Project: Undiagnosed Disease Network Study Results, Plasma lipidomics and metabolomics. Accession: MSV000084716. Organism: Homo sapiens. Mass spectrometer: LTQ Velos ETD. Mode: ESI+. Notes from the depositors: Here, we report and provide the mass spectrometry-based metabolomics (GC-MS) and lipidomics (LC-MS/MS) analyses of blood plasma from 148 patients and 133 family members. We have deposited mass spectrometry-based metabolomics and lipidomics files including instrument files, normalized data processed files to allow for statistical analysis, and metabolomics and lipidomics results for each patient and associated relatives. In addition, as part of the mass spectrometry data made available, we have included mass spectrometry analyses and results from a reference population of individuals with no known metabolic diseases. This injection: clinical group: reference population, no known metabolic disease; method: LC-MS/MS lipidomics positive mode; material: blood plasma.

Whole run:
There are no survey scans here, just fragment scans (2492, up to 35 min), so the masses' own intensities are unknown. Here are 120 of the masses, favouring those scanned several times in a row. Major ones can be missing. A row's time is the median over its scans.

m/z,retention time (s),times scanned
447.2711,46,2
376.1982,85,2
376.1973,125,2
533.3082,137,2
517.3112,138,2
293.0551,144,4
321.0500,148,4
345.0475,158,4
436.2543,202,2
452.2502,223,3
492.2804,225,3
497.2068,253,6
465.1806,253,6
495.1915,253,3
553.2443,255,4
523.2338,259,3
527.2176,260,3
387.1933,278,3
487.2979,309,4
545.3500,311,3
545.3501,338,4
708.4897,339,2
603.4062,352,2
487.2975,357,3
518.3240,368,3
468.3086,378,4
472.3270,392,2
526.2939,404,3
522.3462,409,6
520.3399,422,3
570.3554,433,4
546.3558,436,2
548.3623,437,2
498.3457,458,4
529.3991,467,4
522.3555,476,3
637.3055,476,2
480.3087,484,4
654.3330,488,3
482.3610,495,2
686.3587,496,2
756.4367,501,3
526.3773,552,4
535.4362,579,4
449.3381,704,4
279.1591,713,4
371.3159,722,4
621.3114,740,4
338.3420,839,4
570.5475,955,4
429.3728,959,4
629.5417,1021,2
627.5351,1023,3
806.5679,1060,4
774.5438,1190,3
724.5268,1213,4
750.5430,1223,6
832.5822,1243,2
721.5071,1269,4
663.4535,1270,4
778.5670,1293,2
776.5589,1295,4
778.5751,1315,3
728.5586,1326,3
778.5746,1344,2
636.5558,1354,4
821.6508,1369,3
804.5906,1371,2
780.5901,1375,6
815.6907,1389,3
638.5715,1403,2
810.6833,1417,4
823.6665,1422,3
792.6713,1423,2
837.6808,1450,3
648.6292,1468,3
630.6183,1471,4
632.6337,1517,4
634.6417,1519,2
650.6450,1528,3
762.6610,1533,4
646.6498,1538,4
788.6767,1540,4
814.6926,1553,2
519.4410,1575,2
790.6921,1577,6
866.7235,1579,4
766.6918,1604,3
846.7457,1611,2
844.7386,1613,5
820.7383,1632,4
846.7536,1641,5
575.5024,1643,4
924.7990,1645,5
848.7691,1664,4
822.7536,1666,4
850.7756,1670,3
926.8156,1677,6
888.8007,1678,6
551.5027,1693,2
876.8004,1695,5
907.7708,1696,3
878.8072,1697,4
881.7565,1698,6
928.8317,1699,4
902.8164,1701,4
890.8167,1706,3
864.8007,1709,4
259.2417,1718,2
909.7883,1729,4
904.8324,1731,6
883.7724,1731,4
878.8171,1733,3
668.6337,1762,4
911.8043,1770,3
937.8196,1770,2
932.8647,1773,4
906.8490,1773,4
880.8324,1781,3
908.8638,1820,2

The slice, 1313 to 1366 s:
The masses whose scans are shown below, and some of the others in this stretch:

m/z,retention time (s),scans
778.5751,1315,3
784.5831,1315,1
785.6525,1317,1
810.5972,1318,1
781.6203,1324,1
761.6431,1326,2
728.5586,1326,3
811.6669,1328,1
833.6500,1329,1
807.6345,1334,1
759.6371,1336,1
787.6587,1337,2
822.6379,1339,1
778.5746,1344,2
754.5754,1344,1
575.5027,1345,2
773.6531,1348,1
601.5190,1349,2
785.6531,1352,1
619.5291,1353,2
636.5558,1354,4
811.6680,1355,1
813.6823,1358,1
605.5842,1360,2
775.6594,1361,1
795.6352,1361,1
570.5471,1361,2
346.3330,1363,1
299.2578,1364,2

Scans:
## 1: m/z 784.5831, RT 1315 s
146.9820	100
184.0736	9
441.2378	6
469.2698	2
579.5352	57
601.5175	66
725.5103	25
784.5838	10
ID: Ion formula probably C42H84NNaO8P+. Confidence 0.63. Class: Glycerophospholipids.
Fragment ions: 146.9820 = C2H5NaO4P+ | 441.2378 = C21H39NaO6P+ | 725.5103 = C39H75NaO8P+ loss of C3H9N | 784.5838 = C42H84NNaO8P+ (precursor)

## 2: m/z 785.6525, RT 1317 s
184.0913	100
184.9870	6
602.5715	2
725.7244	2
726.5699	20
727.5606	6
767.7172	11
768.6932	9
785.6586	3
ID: Ion formula probably C45H90N2O6P+. Some main peaks are unassigned, so the spectrum may be mixed.

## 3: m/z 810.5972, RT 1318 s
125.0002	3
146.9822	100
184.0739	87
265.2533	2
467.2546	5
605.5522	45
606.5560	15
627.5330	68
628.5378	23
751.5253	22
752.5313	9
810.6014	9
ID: Composition C44H86NNaO8P+; not identified further. This scan alone may not settle the call. Confidence 0.92.
Fragment ions: 146.9822 = C2H5NaO4P+ | 467.2546 = C23H41NaO6P+ | 605.5522 = C39H73O4+ | 751.5253 = C41H77NaO8P+ loss of C3H9N | 810.6014 = C44H86NNaO8P+ (precursor)

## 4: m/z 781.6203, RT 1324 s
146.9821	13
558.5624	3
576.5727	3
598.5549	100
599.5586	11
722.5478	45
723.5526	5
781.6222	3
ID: Likely formula C43H87N2O6P ([M+Na]+, ion C43H87N2NaO6P+). Confidence 0.90. Class: Sphingolipids.
Fragment ions: 146.9821 = C2H5NaO4P+ | 722.5478 = C40H78NNaO6P+ loss of C3H9N | 781.6222 = C43H87N2NaO6P+ (precursor)

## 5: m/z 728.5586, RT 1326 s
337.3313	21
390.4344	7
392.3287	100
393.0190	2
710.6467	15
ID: Composition C41H79NO7P+; not identified further. Confidence 0.97. Class: Glycerophospholipids. This scan alone may not settle the call.
Fragment ions: 392.3287 = C21H47NO3P+

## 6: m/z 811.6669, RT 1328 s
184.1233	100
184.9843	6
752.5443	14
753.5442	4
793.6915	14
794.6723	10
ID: Ion formula probably C47H92N2O6P+. This scan alone may not settle the call.

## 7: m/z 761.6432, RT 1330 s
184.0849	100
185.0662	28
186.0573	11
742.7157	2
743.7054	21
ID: Ion formula probably C43H88N2O6P+. The selected precursor is its M+2 isotope peak. Confidence 0.58.

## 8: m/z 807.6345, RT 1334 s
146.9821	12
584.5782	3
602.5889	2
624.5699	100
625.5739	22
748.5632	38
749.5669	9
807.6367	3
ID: Tentatively the lipid SM 40:2;O2 (C45H89N2O6P, [M+Na]+). Confidence 0.50.
Fragment ions: 146.9821 = C2H5NaO4P+ | 748.5632 = C42H80NNaO6P+ loss of C3H9N | 807.6367 = C45H89N2NaO6P+ (precursor)

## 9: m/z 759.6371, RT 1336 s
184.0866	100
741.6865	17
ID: Likely the lipid SM 38:1;O2 (C43H87N2O6P, [M+H]+). This scan alone may not settle the call. Confidence 0.73.

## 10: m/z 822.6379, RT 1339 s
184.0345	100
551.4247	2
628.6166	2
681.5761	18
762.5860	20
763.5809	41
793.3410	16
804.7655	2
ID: Ion formula probably C48H89NO7P+. This scan alone may not settle the call.

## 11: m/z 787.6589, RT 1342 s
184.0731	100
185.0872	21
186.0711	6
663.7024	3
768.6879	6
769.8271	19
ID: Tentatively the lipid SM 40:2;O2 (C45H89N2O6P, [M+H]+). The selected precursor is its M+2 isotope peak. Confidence 0.68.

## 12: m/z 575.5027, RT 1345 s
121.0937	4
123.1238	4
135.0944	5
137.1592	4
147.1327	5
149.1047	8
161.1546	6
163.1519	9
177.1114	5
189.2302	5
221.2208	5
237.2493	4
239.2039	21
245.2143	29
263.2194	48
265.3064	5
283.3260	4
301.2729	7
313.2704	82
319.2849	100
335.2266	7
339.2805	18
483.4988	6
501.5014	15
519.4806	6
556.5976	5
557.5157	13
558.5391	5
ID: Ion formula probably C37H67O4+. This scan alone may not settle the call.

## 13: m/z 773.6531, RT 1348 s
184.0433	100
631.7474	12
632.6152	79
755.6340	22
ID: Tentatively the lipid PE-Cer 42:1;O2 (C44H89N2O6P, [M+H]+). This scan alone may not settle the call. Confidence 0.67.

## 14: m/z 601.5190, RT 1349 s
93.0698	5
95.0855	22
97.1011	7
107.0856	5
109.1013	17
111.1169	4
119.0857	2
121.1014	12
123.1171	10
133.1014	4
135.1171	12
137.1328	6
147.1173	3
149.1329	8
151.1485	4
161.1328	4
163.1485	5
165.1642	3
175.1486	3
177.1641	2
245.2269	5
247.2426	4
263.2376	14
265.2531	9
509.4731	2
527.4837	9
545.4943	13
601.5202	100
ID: Ion formula probably C39H69O4+. Confidence 0.85.
Fragment ions: 93.0698 = C7H9+ | 95.0855 = C7H11+ | 97.1011 = C7H13+ | 107.0856 = C8H11+ | 109.1013 = C8H13+ | 111.1169 = C8H15+ | 119.0857 = C9H11+ | 121.1014 = C9H13+ | 123.1171 = C9H15+ | 133.1014 = C10H13+ | 135.1171 = C10H15+ | 137.1328 = C10H17+ | 147.1173 = C11H15+ | 149.1329 = C11H17+ | 151.1485 = C11H19+ | 161.1328 = C12H17+ | 163.1485 = C12H19+ | 165.1642 = C12H21+ | 175.1486 = C13H19+ | 177.1641 = C13H21+ | 245.2269 = C18H29+ | 247.2426 = C18H31+ | 263.2376 = C18H31O+ | 265.2531 = C18H33O+ | 509.4731 = C36H61O+ loss of C3H8O3 | 527.4837 = C36H63O2+ loss of C3H6O2 | 545.4943 = C36H65O3+ loss of C3H4O | 601.5202 = C39H69O4+ (precursor)

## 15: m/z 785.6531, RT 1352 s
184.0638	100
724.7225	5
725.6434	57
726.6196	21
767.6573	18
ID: Ion formula probably C45H90N2O6P+. Confidence 0.83.
Fragment ions: 184.0638 = C11H8N2O+• | 726.6196 = C43H85NO5P+ loss of C2H5NO

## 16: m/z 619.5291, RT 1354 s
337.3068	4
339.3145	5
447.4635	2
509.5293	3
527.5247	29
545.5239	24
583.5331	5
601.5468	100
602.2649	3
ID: Composition C39H71O5+; not identified further. This ion alone may not settle the call. Some main peaks are unassigned, so the spectrum may be mixed.

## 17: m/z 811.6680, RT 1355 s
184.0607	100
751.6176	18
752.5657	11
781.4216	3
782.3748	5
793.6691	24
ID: Ion formula probably C47H92N2O6P+. This scan alone may not settle the call.

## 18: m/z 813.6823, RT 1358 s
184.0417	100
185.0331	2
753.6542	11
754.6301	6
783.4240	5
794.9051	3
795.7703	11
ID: Composition C47H94N2O6P+; not identified further. This scan alone may not settle the call. Some main peaks are unassigned, so the spectrum may be mixed.

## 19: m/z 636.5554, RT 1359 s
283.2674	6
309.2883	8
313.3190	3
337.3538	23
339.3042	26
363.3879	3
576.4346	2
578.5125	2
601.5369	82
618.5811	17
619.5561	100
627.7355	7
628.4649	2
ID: Ion formula probably C39H74NO5+. Confidence 0.88. Class: Glycerolipids. This scan alone may not settle the call.
Fragment ions: 339.3042 = C25H39+ | 619.5561 = C39H73NO4+•

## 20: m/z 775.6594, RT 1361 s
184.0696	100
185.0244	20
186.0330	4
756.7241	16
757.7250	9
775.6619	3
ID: Ion formula probably C44H90N2O6P+. The selected precursor is its M+2 isotope peak.

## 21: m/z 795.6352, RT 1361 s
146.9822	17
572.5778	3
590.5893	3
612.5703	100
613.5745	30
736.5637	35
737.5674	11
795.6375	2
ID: Likely formula C44H89N2O6P ([M+Na]+, ion C44H89N2NaO6P+). Confidence 0.78. Class: Sphingolipids.
Fragment ions: 146.9822 = C2H5NaO4P+ | 736.5637 = C41H80NNaO6P+ loss of C3H9N | 795.6375 = C44H89N2NaO6P+ (precursor)

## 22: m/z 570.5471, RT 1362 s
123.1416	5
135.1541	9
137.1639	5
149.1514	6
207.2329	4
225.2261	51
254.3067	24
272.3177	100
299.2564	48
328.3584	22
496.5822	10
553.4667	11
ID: Ion formula probably C35H72NO4+. This scan alone may not settle the call.

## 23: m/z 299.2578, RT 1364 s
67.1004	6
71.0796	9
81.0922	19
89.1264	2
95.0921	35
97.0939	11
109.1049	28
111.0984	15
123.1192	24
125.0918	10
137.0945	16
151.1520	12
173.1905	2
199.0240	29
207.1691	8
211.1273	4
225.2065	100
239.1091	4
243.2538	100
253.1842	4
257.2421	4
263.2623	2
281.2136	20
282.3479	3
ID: Ion formula probably C18H35O3+. This scan alone may not settle the call.

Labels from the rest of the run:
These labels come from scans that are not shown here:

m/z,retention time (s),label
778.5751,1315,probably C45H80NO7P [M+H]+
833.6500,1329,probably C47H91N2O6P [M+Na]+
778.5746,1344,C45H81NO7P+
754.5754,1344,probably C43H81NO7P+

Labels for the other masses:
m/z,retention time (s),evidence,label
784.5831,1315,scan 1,tentatively C42H84NNaO8P+
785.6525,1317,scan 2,tentatively C45H90N2O6P+ (the spectrum may be mixed)
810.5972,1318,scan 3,probably C44H86NNaO8P+
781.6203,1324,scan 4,probably C43H87N2O6P [M+Na]+
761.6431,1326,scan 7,perhaps an isotope peak of C43H88N2O6P+
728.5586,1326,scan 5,probably C41H79NO7P+
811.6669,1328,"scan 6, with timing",probably [M+H]+ of the molecule that gives 833.6500 (C47H91N2O6P)
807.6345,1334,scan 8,"tentatively SM 40:2;O2, C45H89N2O6P [M+Na]+"
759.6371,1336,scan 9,"likely SM 38:1;O2, C43H87N2O6P [M+H]+"
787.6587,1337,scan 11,perhaps an isotope peak of C45H90N2O6P+
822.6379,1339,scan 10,tentatively C48H89NO7P+
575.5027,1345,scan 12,tentatively C37H67O4+
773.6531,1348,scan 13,"tentatively PE-Cer 42:1;O2, C44H89N2O6P [M+H]+"
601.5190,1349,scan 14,tentatively C39H69O4+
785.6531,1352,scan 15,tentatively C45H90N2O6P+
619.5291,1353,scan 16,probably C39H71O5+ (the spectrum may be mixed)
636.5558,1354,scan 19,tentatively C39H74NO5+
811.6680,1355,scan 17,tentatively C47H92N2O6P+
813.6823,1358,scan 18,probably C47H94N2O6P+ (the spectrum may be mixed)
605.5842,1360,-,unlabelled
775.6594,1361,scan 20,perhaps an isotope peak of C44H90N2O6P+
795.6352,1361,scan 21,probably C44H89N2O6P [M+Na]+
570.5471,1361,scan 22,tentatively C35H72NO4+
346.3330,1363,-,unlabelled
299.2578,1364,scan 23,tentatively C18H35O3+

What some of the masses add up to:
- At 1329 s, 2 masses probably come from one molecule, C47H91N2O6P: 833.6500 [M+Na]+ and 811.6669 [M+H]+.